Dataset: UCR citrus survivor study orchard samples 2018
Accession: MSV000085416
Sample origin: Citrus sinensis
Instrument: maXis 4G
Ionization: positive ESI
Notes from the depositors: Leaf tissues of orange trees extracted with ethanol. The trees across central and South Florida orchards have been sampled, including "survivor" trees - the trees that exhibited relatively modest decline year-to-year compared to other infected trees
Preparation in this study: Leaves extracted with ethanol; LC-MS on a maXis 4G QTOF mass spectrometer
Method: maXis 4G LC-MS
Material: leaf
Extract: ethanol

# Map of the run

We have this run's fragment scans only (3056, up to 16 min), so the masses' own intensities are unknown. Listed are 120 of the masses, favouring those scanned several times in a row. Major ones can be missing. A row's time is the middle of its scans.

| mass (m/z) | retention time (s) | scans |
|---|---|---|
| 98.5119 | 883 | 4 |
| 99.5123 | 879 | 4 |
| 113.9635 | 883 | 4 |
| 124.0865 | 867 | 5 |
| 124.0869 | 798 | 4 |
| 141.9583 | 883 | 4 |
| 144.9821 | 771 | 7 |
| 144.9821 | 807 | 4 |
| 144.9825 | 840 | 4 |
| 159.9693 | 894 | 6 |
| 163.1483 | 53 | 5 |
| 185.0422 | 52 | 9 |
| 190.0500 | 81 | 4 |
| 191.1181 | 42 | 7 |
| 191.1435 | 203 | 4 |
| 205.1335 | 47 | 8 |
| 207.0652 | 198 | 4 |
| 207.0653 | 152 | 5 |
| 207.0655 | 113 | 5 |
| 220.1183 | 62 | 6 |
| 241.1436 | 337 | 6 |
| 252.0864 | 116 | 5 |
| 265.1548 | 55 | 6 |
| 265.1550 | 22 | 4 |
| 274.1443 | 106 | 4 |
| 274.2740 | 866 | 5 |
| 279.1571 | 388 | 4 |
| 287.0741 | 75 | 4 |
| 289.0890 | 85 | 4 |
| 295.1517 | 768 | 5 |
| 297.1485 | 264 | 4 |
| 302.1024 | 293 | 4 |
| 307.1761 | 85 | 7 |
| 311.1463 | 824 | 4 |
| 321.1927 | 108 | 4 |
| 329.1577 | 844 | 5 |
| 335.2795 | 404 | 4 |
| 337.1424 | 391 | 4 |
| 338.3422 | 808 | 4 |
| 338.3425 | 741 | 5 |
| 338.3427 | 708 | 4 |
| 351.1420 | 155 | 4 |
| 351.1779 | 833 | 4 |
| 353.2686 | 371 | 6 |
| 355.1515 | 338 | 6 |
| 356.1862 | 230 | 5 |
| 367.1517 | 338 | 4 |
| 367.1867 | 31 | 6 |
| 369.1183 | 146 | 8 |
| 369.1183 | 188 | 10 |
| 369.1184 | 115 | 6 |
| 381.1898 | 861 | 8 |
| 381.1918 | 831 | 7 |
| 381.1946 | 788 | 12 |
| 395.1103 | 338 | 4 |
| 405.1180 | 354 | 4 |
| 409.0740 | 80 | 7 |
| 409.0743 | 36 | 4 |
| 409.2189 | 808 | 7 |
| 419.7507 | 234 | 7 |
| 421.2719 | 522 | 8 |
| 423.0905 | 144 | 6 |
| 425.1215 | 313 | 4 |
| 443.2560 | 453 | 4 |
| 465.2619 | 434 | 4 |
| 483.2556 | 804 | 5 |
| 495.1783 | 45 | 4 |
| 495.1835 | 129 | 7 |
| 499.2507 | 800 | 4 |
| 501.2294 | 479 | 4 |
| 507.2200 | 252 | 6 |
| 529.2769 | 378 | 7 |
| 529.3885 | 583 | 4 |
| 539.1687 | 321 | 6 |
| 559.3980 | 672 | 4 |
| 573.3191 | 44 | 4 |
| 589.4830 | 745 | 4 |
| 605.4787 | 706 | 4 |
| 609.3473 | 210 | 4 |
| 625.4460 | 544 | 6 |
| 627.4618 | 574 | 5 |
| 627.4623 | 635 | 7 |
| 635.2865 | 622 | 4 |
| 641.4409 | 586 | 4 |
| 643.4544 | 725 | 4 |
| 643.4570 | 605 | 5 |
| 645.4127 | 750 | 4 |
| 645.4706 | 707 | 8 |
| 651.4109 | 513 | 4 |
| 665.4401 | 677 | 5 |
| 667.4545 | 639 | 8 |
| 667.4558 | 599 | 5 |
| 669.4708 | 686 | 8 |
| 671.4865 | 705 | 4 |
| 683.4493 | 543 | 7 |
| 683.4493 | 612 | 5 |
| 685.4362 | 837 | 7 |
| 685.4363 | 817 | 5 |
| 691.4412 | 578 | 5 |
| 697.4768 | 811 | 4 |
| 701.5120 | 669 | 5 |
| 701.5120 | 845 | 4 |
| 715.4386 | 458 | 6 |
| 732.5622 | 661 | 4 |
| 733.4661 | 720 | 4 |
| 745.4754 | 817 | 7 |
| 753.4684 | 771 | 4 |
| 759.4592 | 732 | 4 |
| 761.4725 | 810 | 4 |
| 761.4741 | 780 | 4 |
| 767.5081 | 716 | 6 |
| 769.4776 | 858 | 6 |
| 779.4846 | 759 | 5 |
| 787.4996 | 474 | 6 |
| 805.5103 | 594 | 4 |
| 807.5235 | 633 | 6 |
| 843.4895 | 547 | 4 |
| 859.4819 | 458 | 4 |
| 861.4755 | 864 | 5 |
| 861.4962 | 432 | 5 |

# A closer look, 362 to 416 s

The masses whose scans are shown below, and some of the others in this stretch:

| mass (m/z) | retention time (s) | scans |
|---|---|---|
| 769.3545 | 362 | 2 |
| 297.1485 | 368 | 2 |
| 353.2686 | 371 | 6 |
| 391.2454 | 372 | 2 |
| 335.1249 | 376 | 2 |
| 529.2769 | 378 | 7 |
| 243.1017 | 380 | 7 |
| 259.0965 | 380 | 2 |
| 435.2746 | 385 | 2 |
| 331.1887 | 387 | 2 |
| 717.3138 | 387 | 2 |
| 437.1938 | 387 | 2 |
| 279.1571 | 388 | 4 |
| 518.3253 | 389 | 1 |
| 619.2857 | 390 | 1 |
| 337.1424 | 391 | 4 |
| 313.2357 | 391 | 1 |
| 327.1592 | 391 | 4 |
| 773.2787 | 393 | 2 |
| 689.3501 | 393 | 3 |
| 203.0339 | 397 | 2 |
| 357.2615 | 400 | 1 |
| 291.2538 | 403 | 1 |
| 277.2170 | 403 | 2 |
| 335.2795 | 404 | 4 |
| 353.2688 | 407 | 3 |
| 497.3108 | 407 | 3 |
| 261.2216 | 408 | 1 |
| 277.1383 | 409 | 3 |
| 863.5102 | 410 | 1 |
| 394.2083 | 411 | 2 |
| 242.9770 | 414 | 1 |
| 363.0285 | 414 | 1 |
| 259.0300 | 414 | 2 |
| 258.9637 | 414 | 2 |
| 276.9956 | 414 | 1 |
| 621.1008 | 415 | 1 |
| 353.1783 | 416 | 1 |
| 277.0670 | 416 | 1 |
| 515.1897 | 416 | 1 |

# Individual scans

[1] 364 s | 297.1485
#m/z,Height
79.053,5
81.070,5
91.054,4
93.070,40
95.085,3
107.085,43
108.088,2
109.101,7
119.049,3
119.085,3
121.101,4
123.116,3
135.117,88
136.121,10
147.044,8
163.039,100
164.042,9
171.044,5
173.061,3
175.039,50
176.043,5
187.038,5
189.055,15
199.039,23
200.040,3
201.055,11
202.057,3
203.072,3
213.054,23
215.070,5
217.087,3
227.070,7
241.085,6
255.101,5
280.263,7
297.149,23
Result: The ion is C19H21O3+. Confidence 1.00. Class: Prenol lipids.
Peaks: 79.053: C6H7+ | 81.070: C6H9+ | 91.054: C7H7+ | 93.070: C7H9+ | 107.085: C8H11+ | 109.101: C8H13+ | 135.117: C10H15+ | 147.044: C9H7O2+ | 163.039: C9H7O3+ | 171.044: C11H7O2+ | 175.039: C10H7O3+ | 187.038: C11H7O3+ | 189.055: C11H9O3+ | 199.039: C12H7O3+ | 201.055: C12H9O3+ | 213.054: C13H9O3+ | 215.070: C13H11O3+ | 227.070: C14H11O3+ | 241.085: C15H13O3+ | 255.101: C16H15O3+ | 297.149: precursor

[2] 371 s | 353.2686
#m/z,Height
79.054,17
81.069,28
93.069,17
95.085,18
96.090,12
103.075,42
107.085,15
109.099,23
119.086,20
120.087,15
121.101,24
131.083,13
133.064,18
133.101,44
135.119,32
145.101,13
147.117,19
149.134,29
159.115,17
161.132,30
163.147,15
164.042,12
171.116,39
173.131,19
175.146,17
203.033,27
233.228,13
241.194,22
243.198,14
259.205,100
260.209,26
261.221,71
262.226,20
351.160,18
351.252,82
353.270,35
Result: The ion is C21H37O4+. Confidence 0.95.
Peaks: 79.054: C6H7+ | 81.069: C6H9+ | 93.069: C7H9+ | 95.085: C7H11+ | 103.075: C5H11O2+ | 107.085: C8H11+ | 119.086: C9H11+ | 121.101: C9H13+ | 133.064: C9H9O+ | 133.101: C10H13+ | 145.101: C11H13+ | 147.117: C11H15+ | 161.132: C12H17+ | 171.116: C13H15+ | 241.194: C18H25+ | 259.205: C18H27O+ | 261.221: C18H29O+ | 353.270: precursor

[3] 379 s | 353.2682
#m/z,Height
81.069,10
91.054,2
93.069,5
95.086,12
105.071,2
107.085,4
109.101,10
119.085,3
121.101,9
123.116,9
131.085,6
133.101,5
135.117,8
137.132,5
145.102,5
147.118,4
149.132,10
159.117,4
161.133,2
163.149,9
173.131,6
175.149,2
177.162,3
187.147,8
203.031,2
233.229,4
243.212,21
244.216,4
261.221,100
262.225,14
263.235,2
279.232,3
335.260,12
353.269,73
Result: The ion is C21H37O4+. Confidence 1.00. Class: Fatty Acyls.
Peaks: 81.069: C6H9+ | 93.069: C7H9+ | 95.086: C7H11+ | 109.101: C8H13+ | 121.101: C9H13+ | 123.116: C9H15+ | 131.085: C10H11+ | 133.101: C10H13+ | 135.117: C10H15+ | 137.132: C10H17+ | 145.102: C11H13+ | 149.132: C11H17+ | 159.117: C12H15+ | 163.149: C12H19+ | 173.131: C13H17+ | 187.147: C14H19+ | 243.212: C18H27+ | 261.221: C18H29O+ | 353.269: precursor

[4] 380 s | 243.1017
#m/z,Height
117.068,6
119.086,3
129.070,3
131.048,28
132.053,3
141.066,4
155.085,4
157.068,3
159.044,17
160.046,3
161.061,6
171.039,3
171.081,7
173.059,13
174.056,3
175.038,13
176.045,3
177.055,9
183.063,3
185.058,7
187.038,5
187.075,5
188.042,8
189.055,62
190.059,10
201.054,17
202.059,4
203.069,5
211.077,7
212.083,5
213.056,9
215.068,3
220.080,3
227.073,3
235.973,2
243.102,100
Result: The ion is C15H15O3+. Confidence 1.00. Class: Coumarins and derivatives.
Peaks: 119.086: C9H11+ | 129.070: C10H9+ | 155.085: C12H11+ | 159.044: C10H7O2+ | 171.081: C12H11O+ | 173.059: C11H9O2+ | 175.038: C10H7O3+ | 177.055: C10H9O3+ | 187.038: C11H7O3+ | 187.075: C12H11O2+ | 189.055: C11H9O3+ | 201.054: C12H9O3+ | 203.069: C12H11O3+ | 213.056: C13H9O3+ | 243.102: precursor

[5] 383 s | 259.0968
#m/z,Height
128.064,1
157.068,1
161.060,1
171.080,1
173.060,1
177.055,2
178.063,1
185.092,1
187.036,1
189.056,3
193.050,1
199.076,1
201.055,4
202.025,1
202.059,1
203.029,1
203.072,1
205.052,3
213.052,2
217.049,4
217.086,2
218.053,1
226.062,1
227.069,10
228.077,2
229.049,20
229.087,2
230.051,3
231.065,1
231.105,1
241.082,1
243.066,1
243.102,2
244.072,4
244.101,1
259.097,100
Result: The ion is C15H15O4+. Confidence 1.00. Class: Coumarins and derivatives.
Peaks: 161.060: C10H9O2+ | 171.080: C12H11O+ | 173.060: C11H9O2+ | 177.055: C10H9O3+ | 199.076: C13H11O2+ | 201.055: C12H9O3+ | 217.049: C12H9O4+ | 217.086: C13H13O3+ | 227.069: C14H11O3+ | 229.049: C13H9O4+ | 229.087: C14H13O3+ | 243.066: C14H11O4+ | 244.072: C14H12O4+• | 259.097: precursor

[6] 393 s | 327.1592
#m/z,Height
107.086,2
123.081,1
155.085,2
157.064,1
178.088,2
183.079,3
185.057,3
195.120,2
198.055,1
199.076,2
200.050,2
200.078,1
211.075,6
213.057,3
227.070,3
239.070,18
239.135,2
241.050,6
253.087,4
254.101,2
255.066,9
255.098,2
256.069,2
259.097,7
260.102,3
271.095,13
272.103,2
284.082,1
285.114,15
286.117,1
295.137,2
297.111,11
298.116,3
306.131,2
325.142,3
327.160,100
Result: Ion C20H23O4+, likely [M+H]+ of C20H22O4; structure open. Confidence 0.95.
Structure candidates for C20H22O4 [M+H]+, most likely first: Dentatin, C=CC(C)(C)c1c2c(c(OC)c3ccc(=O)oc13)C=CC(C)(C)O2 (0.29) | C=CC(C)(C)c1c(OC)c2c(c3ccc(=O)oc13)OC(C)(C)C=C2 (0.17) | none of these (0.54)
Peaks: 107.086: C8H11+ | 123.081: C8H11O+ | 155.085: C12H11+ | 157.064: C11H9O+ | 199.076: C13H11O2+ | 211.075: C14H11O2+ | 227.070: C14H11O3+ | 239.070: C15H11O3+ | 241.050: C14H9O4+ | 253.087: C16H13O3+ | 255.066: C15H11O4+ | 259.097: C15H15O4+ | 271.095: C16H15O4+ | 272.103: C16H16O4+• | 297.111: C18H17O4+ | 327.160: precursor

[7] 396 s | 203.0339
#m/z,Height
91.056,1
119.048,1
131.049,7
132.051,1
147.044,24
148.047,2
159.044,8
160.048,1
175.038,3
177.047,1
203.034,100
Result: The ion is C11H7O4+. Confidence 1.00. Class: Coumarins and derivatives.
Peaks: 131.049: C9H7O+ | 147.044: C9H7O2+ | 159.044: C10H7O2+ | 175.038: C10H7O3+ | 203.034: precursor

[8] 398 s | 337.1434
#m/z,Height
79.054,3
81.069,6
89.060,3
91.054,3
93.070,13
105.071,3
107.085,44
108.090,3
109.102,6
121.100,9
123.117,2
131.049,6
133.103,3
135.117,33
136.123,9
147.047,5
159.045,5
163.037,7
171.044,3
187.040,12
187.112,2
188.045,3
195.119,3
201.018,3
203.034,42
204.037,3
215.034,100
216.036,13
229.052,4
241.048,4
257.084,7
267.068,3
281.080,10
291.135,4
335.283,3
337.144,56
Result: The ion is C21H21O4+. Confidence 1.00.
Peaks: 81.069: C6H9+ | 93.070: C7H9+ | 107.085: C8H11+ | 109.102: C8H13+ | 121.100: C9H13+ | 131.049: C9H7O+ | 135.117: C10H15+ | 159.045: C10H7O2+ | 187.040: C11H7O3+ | 203.034: C11H7O4+ | 215.034: C12H7O4+ | 281.080: C17H13O4+ | 337.144: precursor

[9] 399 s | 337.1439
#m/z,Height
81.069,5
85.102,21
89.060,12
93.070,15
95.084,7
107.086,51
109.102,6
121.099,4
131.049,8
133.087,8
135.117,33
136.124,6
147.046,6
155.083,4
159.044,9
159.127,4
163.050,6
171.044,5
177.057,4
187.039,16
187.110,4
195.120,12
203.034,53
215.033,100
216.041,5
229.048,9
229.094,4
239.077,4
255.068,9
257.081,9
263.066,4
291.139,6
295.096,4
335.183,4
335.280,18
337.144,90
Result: The ion is C21H21O4+. Confidence 1.00.
Peaks: 81.069: C6H9+ | 85.102: C6H13+ | 93.070: C7H9+ | 107.086: C8H11+ | 109.102: C8H13+ | 131.049: C9H7O+ | 135.117: C10H15+ | 159.044: C10H7O2+ | 171.044: C11H7O2+ | 187.039: C11H7O3+ | 203.034: C11H7O4+ | 215.033: C12H7O4+ | 257.081: C15H13O4+ | 291.139: C20H19O2+ | 295.096: C18H15O4+ | 337.144: precursor

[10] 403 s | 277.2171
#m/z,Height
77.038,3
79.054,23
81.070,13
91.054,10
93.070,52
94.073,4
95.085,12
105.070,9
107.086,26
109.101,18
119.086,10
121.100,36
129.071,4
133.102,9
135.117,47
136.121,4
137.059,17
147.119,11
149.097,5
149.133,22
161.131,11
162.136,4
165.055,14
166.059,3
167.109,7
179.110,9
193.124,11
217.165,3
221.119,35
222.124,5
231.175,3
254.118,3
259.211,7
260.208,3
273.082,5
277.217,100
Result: The ion is C18H29O2+. Confidence 1.00.
Peaks: 77.038: C6H5+ | 79.054: C6H7+ | 81.070: C6H9+ | 91.054: C7H7+ | 93.070: C7H9+ | 95.085: C7H11+ | 105.070: C8H9+ | 107.086: C8H11+ | 109.101: C8H13+ | 119.086: C9H11+ | 121.100: C9H13+ | 133.102: C10H13+ | 135.117: C10H15+ | 137.059: C8H9O2+ | 149.097: C10H13O+ | 231.175: C16H23O+ | 277.217: precursor

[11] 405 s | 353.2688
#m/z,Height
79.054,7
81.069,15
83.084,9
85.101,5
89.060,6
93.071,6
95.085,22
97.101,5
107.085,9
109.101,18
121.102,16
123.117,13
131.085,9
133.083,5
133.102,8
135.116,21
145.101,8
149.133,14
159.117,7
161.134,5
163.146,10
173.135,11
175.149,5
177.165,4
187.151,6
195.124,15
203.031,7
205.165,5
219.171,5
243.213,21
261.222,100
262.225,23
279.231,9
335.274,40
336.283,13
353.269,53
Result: Ion C21H37O4+, likely [M+H]+ of C21H36O4; structure open. Confidence 0.96. Class: Fatty Acyls.
Peaks: 79.054: C6H7+ | 81.069: C6H9+ | 85.101: C6H13+ | 93.071: C7H9+ | 95.085: C7H11+ | 97.101: C7H13+ | 107.085: C8H11+ | 109.101: C8H13+ | 121.102: C9H13+ | 123.117: C9H15+ | 131.085: C10H11+ | 135.116: C10H15+ | 145.101: C11H13+ | 149.133: C11H17+ | 159.117: C12H15+ | 175.149: C13H19+ | 261.222: C18H29O+ | 279.231: C18H31O2+ | 353.269: precursor

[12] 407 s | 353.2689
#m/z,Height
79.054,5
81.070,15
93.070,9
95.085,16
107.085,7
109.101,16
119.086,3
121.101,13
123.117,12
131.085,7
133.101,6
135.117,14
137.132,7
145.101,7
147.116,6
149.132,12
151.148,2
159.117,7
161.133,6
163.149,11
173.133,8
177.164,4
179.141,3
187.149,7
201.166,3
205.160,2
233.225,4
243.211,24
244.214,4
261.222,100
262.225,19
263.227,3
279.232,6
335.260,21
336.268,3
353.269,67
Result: Ion C21H37O4+, likely [M+H]+ of C21H36O4; structure open. Confidence 1.00. Class: Fatty Acyls.
Peaks: 79.054: C6H7+ | 81.070: C6H9+ | 93.070: C7H9+ | 95.085: C7H11+ | 107.085: C8H11+ | 109.101: C8H13+ | 121.101: C9H13+ | 123.117: C9H15+ | 131.085: C10H11+ | 133.101: C10H13+ | 135.117: C10H15+ | 137.132: C10H17+ | 145.101: C11H13+ | 147.116: C11H15+ | 149.132: C11H17+ | 159.117: C12H15+ | 161.133: C12H17+ | 163.149: C12H19+ | 173.133: C13H17+ | 187.149: C14H19+ | 243.211: C18H27+ | 261.222: C18H29O+ | 279.232: C18H31O2+ | 335.260: C21H35O3+ | 353.269: precursor

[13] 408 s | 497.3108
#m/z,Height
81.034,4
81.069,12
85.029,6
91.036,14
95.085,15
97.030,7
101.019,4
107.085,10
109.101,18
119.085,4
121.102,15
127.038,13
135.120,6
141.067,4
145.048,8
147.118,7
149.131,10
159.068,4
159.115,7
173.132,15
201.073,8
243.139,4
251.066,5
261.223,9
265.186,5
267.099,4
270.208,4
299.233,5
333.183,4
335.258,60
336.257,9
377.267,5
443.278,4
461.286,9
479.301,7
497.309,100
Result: The ion is C27H45O8+. Confidence 0.96.
Peaks: 81.034: C5H5O+ | 85.029: C4H5O2+ | 95.085: C7H11+ | 107.085: C8H11+ | 109.101: C8H13+ | 119.085: C9H11+ | 121.102: C9H13+ | 145.048: C6H9O4+ | 173.132: C13H17+ | 243.139: C16H19O2+ | 261.223: C18H29O+ | 335.258: C21H35O3+ | 377.267: C23H37O4+ | 443.278: C27H39O5+ | 479.301: C27H43O7+ | 497.309: precursor

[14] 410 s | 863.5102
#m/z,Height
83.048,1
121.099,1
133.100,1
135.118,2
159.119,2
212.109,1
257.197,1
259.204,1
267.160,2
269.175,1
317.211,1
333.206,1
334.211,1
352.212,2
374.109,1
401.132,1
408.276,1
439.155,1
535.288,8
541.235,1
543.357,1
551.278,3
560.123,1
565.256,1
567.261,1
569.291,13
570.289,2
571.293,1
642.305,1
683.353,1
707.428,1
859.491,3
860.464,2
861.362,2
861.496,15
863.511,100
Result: By mass alone: 135.118 C10H15+, 133.100 C10H13+. Formula: undetermined. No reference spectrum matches.

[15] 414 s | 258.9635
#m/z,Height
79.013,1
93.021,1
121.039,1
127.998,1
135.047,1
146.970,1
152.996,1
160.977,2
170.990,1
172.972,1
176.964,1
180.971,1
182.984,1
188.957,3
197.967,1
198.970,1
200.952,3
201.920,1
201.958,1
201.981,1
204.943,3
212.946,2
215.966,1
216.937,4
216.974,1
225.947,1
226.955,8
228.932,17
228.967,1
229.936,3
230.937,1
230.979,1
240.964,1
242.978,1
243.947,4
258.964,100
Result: Reads as inorganic or metal-containing ion. Confidence 0.80.

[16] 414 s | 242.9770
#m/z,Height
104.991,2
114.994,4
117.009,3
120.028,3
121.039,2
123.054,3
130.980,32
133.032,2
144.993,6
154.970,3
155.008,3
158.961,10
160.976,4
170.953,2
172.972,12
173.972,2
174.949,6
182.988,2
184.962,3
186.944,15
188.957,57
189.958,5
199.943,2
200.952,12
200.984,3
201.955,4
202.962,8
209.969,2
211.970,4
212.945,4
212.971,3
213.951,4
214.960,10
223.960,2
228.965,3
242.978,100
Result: Reads as inorganic or metal-containing ion. Confidence 0.65.

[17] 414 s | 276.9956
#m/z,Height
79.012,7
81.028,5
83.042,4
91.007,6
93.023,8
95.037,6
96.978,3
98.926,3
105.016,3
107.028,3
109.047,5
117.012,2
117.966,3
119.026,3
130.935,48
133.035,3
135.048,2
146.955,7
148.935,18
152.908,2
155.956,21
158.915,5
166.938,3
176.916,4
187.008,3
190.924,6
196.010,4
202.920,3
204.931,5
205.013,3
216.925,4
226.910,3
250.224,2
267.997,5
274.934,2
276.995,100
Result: Reads as inorganic or metal-containing ion. Confidence 0.80.

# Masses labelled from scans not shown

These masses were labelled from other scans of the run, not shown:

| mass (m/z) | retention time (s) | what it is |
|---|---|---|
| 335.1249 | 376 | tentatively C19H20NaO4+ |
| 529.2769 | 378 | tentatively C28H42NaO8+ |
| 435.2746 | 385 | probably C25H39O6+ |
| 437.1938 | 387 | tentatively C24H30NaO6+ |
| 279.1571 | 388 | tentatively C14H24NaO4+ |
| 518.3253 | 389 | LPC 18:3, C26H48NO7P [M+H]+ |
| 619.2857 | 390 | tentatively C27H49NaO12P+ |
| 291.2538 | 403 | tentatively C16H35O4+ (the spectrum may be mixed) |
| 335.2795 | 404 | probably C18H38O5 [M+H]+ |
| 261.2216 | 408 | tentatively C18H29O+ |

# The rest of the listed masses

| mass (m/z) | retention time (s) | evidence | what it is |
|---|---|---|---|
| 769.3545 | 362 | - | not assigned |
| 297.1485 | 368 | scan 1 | C19H21O3+ |
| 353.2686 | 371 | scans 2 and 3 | C21H37O4+ |
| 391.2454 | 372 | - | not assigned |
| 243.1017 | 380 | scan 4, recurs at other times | C15H15O3+ (perhaps background, or a peak's tail) |
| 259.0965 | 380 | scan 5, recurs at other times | C15H15O4+ (perhaps background, or a peak's tail) |
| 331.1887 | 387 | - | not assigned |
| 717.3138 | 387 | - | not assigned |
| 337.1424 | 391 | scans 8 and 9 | C21H21O4+ |
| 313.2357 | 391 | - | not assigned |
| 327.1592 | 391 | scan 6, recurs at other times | probably C20H22O4 [M+H]+ (perhaps background, or a peak's tail) |
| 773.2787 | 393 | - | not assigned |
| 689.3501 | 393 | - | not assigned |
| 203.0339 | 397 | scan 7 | C11H7O4+ |
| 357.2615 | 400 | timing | probably [M+Na]+ of the molecule that gives 335.2795 (C18H38O5) |
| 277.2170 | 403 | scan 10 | C18H29O2+ |
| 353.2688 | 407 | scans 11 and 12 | probably C21H36O4 [M+H]+ |
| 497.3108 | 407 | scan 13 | C27H45O8+ |
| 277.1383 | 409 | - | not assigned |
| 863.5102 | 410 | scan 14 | not assigned |
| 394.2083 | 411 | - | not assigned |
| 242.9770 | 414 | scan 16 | probably an inorganic or metal-containing ion |
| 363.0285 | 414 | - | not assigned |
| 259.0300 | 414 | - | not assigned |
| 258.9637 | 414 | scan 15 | probably an inorganic or metal-containing ion |
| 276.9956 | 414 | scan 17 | probably an inorganic or metal-containing ion |
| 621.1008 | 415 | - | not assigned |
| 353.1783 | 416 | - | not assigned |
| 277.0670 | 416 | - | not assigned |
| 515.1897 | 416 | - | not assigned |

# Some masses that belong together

- At 404 s, 2 masses probably come from one molecule, C18H38O5: 335.2795 [M+H]+ and 357.2615 [M+Na]+.